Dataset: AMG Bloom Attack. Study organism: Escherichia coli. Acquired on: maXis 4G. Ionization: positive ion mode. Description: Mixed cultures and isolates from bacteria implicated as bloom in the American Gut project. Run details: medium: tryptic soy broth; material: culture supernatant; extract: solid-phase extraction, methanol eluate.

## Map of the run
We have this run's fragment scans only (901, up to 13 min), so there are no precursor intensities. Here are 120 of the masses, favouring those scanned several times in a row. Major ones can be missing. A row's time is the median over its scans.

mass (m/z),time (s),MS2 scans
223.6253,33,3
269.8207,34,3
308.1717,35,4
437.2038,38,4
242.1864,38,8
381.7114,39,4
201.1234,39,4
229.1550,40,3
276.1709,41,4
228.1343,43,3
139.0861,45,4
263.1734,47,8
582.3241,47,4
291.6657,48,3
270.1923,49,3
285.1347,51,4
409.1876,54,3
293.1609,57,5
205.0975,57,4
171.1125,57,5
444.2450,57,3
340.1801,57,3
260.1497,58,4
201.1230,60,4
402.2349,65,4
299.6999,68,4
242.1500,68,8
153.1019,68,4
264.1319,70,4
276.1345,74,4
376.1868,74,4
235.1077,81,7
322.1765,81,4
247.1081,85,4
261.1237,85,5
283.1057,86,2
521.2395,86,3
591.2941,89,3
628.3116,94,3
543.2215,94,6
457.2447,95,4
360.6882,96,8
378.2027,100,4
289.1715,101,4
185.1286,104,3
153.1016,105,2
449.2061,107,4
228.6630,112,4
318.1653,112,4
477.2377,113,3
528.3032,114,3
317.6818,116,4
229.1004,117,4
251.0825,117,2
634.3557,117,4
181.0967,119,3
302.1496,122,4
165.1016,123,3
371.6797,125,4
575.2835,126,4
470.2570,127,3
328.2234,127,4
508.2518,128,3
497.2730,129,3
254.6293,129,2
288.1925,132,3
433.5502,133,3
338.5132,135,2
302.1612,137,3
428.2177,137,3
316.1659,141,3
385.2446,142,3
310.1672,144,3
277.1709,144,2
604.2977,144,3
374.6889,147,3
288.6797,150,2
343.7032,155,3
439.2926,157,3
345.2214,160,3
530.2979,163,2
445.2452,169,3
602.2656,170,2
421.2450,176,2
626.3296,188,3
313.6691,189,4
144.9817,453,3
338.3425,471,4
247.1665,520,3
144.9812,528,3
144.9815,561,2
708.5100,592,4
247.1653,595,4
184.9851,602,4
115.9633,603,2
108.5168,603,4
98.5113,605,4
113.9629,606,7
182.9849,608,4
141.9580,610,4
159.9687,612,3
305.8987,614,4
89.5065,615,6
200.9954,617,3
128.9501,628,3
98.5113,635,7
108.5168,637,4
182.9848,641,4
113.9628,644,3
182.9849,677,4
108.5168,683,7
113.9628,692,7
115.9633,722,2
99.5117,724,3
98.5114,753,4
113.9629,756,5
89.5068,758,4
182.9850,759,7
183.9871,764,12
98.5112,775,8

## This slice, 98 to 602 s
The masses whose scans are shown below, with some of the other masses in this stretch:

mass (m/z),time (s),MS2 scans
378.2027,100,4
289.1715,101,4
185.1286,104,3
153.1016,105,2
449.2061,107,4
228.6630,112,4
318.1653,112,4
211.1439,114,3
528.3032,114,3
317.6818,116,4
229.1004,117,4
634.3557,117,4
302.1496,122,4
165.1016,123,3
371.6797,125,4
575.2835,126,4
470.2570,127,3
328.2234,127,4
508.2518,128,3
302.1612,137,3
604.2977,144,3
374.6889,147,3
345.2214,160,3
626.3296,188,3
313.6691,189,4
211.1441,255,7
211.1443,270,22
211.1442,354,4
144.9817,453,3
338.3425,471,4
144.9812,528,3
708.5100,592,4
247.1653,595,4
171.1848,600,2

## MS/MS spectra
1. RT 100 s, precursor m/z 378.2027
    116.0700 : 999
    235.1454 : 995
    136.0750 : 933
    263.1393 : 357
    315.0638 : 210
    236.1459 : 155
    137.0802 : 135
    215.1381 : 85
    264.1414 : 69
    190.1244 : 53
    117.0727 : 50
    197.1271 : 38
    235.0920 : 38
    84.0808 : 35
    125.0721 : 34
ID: Likely formula C19H27N3O5 ([M+H]+, ion C19H28N3O5+).
Peaks:
  116.0700 C5H10NO2+
  136.0750 C8H10NO+
  215.1381 C10H19N2O3+
  263.1393 C14H19N2O3+
Possible structures for C19H27N3O5 [M+H]+ (probability):
  Tyr-Val-Pro, CC(C)C(NC(=O)C(N)Cc1ccc(O)cc1)C(=O)N1CCCC1C(=O)O, p=0.47
  Val-Tyr-Pro, CC(C)C(N)C(=O)NC(Cc1ccc(O)cc1)C(=O)N1CCCC1C(=O)O, p=0.12
  none of these, p=0.41

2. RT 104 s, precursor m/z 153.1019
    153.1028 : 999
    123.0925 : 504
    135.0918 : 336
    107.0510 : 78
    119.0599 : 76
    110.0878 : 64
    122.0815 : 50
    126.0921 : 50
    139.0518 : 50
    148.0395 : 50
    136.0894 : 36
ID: Likely formula C8H12N2O ([M+H]+, ion C8H13N2O+).
Peaks:
  119.0599 C7H7N2+
  123.0925 C7H11N2+ loss of CH2O
  126.0921 C7H12NO+ loss of HCN
  135.0918 C8H11N2+ loss of H2O
  153.1028 C8H13N2O+ precursor

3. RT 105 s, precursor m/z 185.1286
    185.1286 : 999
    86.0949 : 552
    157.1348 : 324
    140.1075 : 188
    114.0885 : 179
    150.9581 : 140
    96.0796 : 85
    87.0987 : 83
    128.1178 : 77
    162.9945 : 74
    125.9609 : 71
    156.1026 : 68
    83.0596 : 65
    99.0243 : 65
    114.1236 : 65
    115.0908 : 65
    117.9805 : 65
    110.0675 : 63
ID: Composition C9H17N2O2+; not identified further.
Peaks:
  83.0596 C4H7N2+
  86.0949 C5H12N+ loss of C4H5NO2
  96.0796 C6H10N+ loss of C3H7NO2
  140.1075 C8H14NO+ loss of CH3NO
  156.1026 C8H14NO2+ loss of CH3N
  157.1348 C8H17N2O+ loss of CO
  185.1286 C9H17N2O2+ precursor
Possible structures for C9H16N2O2 [M+H]+ (probability):
  3-methyl-6-(2-methylpropyl)piperazine-2,5-dione, CC(C)CC1NC(=O)C(C)NC1=O, p=0.09
  3-[(2S)-Butan-2-yl]-6-methylpiperazine-2,5-dione, CCC(C)C1NC(=O)C(C)NC1=O, p=0.05
  none of these, p=0.86

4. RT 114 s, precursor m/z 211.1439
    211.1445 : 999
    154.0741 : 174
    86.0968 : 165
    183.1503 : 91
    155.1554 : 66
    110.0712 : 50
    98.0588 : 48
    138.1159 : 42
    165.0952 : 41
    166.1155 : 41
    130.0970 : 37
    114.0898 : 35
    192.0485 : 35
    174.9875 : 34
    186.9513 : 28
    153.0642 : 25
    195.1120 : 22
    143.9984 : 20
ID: Cyclo(proline-leucine), CC(C)CC1NC(=O)C2CCCN2C1=O or a close isomer (C11H18N2O2, [M+H]+).
Peaks:
  86.0968 C5H12N+
  98.0588 C5H8NO+
  114.0898 C6H12NO+ loss of C5H7NO
  153.0642 C7H9N2O2+ loss of C4H10
  155.1554 C9H19N2+ loss of C2O2
  183.1503 C10H19N2O+ loss of CO
  195.1120 C10H15N2O2+ loss of CH4
  211.1445 C11H19N2O2+ precursor

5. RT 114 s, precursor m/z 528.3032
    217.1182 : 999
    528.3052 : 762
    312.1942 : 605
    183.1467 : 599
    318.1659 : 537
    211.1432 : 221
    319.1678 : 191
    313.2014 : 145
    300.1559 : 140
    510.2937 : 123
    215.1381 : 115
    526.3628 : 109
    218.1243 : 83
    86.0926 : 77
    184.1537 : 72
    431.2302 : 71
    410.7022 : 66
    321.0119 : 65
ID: Likely formula C24H41N5O8 ([M+H]+, ion C24H42N5O8+).
Peaks:
  184.1537 C8H18N5+
  211.1432 C11H19N2O2+
  215.1381 C10H19N2O3+
  217.1182 C9H17N2O4+
  300.1559 C13H22N3O5+
  312.1942 C15H26N3O4+
  313.2014 C17H29O5+
  431.2302 C22H31N4O5+
  510.2937 C24H40N5O7+ loss of H2O
  528.3052 C24H42N5O8+ precursor
Possible structures for C24H41N5O8 [M+H]+ (probability):
  CCC(C)C(NC(=O)C1CCCN1)C(=O)NC(C(=O)N1CCCC1C(=O)NC(C(=O)O)C(C)O)C(C)O (in silico), p=0.08
  CC(C)CC(NC(=O)C1CCCN1)C(=O)NC(C(=O)N1CCCC1C(=O)NC(C(=O)O)C(C)O)C(C)O (in silico), p=0.05
  none of these, p=0.87

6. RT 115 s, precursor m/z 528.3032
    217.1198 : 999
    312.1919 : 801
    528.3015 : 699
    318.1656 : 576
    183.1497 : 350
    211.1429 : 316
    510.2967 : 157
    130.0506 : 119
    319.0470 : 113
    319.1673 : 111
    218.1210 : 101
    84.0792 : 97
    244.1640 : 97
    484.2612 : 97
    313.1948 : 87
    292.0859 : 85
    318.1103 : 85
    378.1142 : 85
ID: Likely formula C24H41N5O8 ([M+H]+, ion C24H42N5O8+).
Peaks:
  84.0792 C5H10N+
  130.0506 C5H8NO3+
  183.1497 C10H19N2O+
  211.1429 C11H19N2O2+
  244.1640 C11H22N3O3+
  292.0859 C8H14N5O7+
  312.1919 C15H26N3O4+
  318.1656 C13H24N3O6+
  484.2612 C23H38N3O8+ loss of CH4N2
  528.3015 C24H42N5O8+ precursor
Possible structures for C24H41N5O8 [M+H]+ (probability):
  CCC(C)C(NC(=O)C1CCCN1)C(=O)NC(C(=O)N1CCCC1C(=O)NC(C(=O)O)C(C)O)C(C)O (in silico), p=0.08
  CC(C)CC(NC(=O)C1CCCN1)C(=O)NC(C(=O)N1CCCC1C(=O)NC(C(=O)O)C(C)O)C(C)O (in silico), p=0.05
  none of these, p=0.87

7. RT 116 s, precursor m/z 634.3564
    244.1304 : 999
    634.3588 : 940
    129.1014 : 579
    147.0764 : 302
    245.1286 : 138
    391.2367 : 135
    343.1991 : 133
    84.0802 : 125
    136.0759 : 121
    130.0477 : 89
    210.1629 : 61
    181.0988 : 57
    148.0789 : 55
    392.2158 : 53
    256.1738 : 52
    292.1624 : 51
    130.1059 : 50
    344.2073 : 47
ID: Likely formula C30H47N7O8 ([M+H]+, ion C30H48N7O8+). Class: Carboxylic acids and derivatives.
Peaks:
  84.0802 C5H10N+
  129.1014 C6H13N2O+
  136.0759 C8H10NO+
  147.0764 C5H11N2O3+
  245.1286 C14H17N2O2+
  634.3588 C30H48N7O8+ precursor
Possible structures for C30H47N7O8 [M+H]+ (probability):
  CC(C)C(NC(=O)C(CCCCN)NC(=O)C(N)Cc1ccc(O)cc1)C(=O)N1CCCC1C(=O)NC(CCC(N)=O)C(=O)O (in silico), p=0.21
  CC(C)C(NC(=O)C(Cc1ccc(O)cc1)NC(=O)C(N)CCCCN)C(=O)N1CCCC1C(=O)NC(CCC(N)=O)C(=O)O (in silico), p=0.04
  none of these, p=0.75

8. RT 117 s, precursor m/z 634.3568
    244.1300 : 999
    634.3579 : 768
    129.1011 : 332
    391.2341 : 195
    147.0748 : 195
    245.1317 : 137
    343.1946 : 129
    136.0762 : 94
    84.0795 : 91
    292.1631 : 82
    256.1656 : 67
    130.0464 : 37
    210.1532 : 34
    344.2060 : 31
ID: Likely formula C30H47N7O8 ([M+H]+, ion C30H48N7O8+). Class: Carboxylic acids and derivatives.
Peaks:
  84.0795 C5H10N+
  129.1011 C6H13N2O+
  136.0762 C8H10NO+
  256.1656 C12H22N3O3+
  634.3579 C30H48N7O8+ precursor
Possible structures for C30H47N7O8 [M+H]+ (probability):
  CC(C)C(NC(=O)C(CCCCN)NC(=O)C(N)Cc1ccc(O)cc1)C(=O)N1CCCC1C(=O)NC(CCC(N)=O)C(=O)O (in silico), p=0.21
  CC(C)C(NC(=O)C(Cc1ccc(O)cc1)NC(=O)C(N)CCCCN)C(=O)N1CCCC1C(=O)NC(CCC(N)=O)C(=O)O (in silico), p=0.04
  none of these, p=0.75

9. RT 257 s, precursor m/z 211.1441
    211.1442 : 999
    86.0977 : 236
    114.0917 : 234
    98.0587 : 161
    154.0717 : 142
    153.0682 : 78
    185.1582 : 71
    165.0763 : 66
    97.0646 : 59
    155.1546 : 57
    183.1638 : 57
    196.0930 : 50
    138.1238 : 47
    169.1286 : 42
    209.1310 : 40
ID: Cyclo(proline-leucine), CC(C)CC1NC(=O)C2CCCN2C1=O or a close isomer (C11H18N2O2, [M+H]+).
Peaks:
  86.0977 C5H12N+
  97.0646 C6H9O+
  98.0587 C5H8NO+
  114.0917 C6H12NO+ loss of C5H7NO
  155.1546 C9H19N2+ loss of C2O2
  211.1442 C11H19N2O2+ precursor
Possible structures for C11H18N2O2 [M+H]+ (probability):
  Cyclo(proline-leucine), CC(C)CC1NC(=O)C2CCCN2C1=O, p=0.44
  CCCCC1NC(=O)C2CCCN2C1=O, p=0.05
  none of these, p=0.51

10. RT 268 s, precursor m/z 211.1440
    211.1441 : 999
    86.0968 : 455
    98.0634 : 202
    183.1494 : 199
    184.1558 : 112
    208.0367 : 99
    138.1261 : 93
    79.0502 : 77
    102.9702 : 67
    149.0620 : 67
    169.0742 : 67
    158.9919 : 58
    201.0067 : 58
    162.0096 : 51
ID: Likely formula C11H18N2O2 ([M+H]+, ion C11H19N2O2+).
Peaks:
  86.0968 C5H12N+
  138.1261 C9H16N+ loss of C2H3NO2
  183.1494 C10H19N2O+ loss of CO
  211.1441 C11H19N2O2+ precursor
Possible structures for C11H18N2O2 [M+H]+ (probability):
  Cyclo(proline-leucine), CC(C)CC1NC(=O)C2CCCN2C1=O, p=0.44
  CCCCC1NC(=O)C2CCCN2C1=O, p=0.06
  none of these, p=0.50

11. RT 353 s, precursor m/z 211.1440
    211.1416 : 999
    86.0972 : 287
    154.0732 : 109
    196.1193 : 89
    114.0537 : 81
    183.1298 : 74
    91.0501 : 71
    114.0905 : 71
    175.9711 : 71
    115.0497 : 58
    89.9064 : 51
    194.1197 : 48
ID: Likely formula C11H18N2O2 ([M+H]+, ion C11H19N2O2+).
Peaks:
  86.0972 C5H12N+
  91.0501 C2H7N2O2+
  114.0537 C5H8NO2+ loss of C6H11N
  114.0905 C6H12NO+ loss of C5H7NO
  115.0497 C4H7N2O2+ loss of C7H12
  211.1416 C11H19N2O2+ precursor

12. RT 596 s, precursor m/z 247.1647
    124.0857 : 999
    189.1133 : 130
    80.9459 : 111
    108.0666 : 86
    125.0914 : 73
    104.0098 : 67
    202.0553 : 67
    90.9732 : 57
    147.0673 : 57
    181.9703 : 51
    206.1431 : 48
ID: Composition C12H19N6+; not identified further.
Peaks:
  124.0857 C6H10N3+
  147.0673 C7H7N4+
  189.1133 C10H13N4+ loss of C2H6N2

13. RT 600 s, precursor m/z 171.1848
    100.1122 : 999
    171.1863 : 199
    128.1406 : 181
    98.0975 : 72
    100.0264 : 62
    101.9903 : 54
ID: Likely formula C10H22N2 ([M+H]+, ion C10H23N2+).
Peaks:
  98.0975 C6H12N+ loss of C4H11N
  100.1122 C6H14N+ loss of C4H9N
  171.1863 C10H23N2+ precursor

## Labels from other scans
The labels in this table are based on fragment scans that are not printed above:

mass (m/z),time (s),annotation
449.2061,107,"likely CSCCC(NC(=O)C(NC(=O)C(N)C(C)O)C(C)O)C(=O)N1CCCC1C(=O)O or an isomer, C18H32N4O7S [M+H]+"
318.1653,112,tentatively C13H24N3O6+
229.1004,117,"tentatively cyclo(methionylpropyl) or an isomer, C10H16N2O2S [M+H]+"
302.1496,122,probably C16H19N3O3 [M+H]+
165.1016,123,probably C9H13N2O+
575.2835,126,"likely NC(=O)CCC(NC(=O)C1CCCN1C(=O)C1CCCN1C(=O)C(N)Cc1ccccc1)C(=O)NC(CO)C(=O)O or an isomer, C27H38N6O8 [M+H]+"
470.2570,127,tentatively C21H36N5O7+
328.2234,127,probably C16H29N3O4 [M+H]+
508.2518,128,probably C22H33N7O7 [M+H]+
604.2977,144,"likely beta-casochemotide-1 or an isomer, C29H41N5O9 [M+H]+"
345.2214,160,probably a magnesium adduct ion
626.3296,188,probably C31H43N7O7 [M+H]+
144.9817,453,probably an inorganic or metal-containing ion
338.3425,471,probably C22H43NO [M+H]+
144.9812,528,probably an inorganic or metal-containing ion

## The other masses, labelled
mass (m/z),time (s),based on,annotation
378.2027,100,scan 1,probably C19H27N3O5 [M+H]+
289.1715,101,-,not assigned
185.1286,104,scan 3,C9H17N2O2+
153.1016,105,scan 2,probably C8H12N2O [M+H]+
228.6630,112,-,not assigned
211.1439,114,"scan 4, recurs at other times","Cyclo(proline-leucine) or an isomer, C11H18N2O2 [M+H]+ (perhaps background, or a peak's tail)"
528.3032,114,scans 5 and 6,probably C24H41N5O8 [M+H]+
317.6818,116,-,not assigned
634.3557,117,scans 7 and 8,probably C30H47N7O8 [M+H]+
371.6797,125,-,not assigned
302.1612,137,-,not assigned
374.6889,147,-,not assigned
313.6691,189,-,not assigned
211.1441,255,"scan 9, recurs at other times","Cyclo(proline-leucine) or an isomer, C11H18N2O2 [M+H]+ (perhaps background, or a peak's tail)"
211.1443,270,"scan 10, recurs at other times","probably C11H18N2O2 [M+H]+ (perhaps background, or a peak's tail)"
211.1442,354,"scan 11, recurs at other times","probably C11H18N2O2 [M+H]+ (perhaps background, or a peak's tail)"
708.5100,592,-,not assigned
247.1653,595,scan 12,C12H19N6+
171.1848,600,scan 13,probably C10H22N2 [M+H]+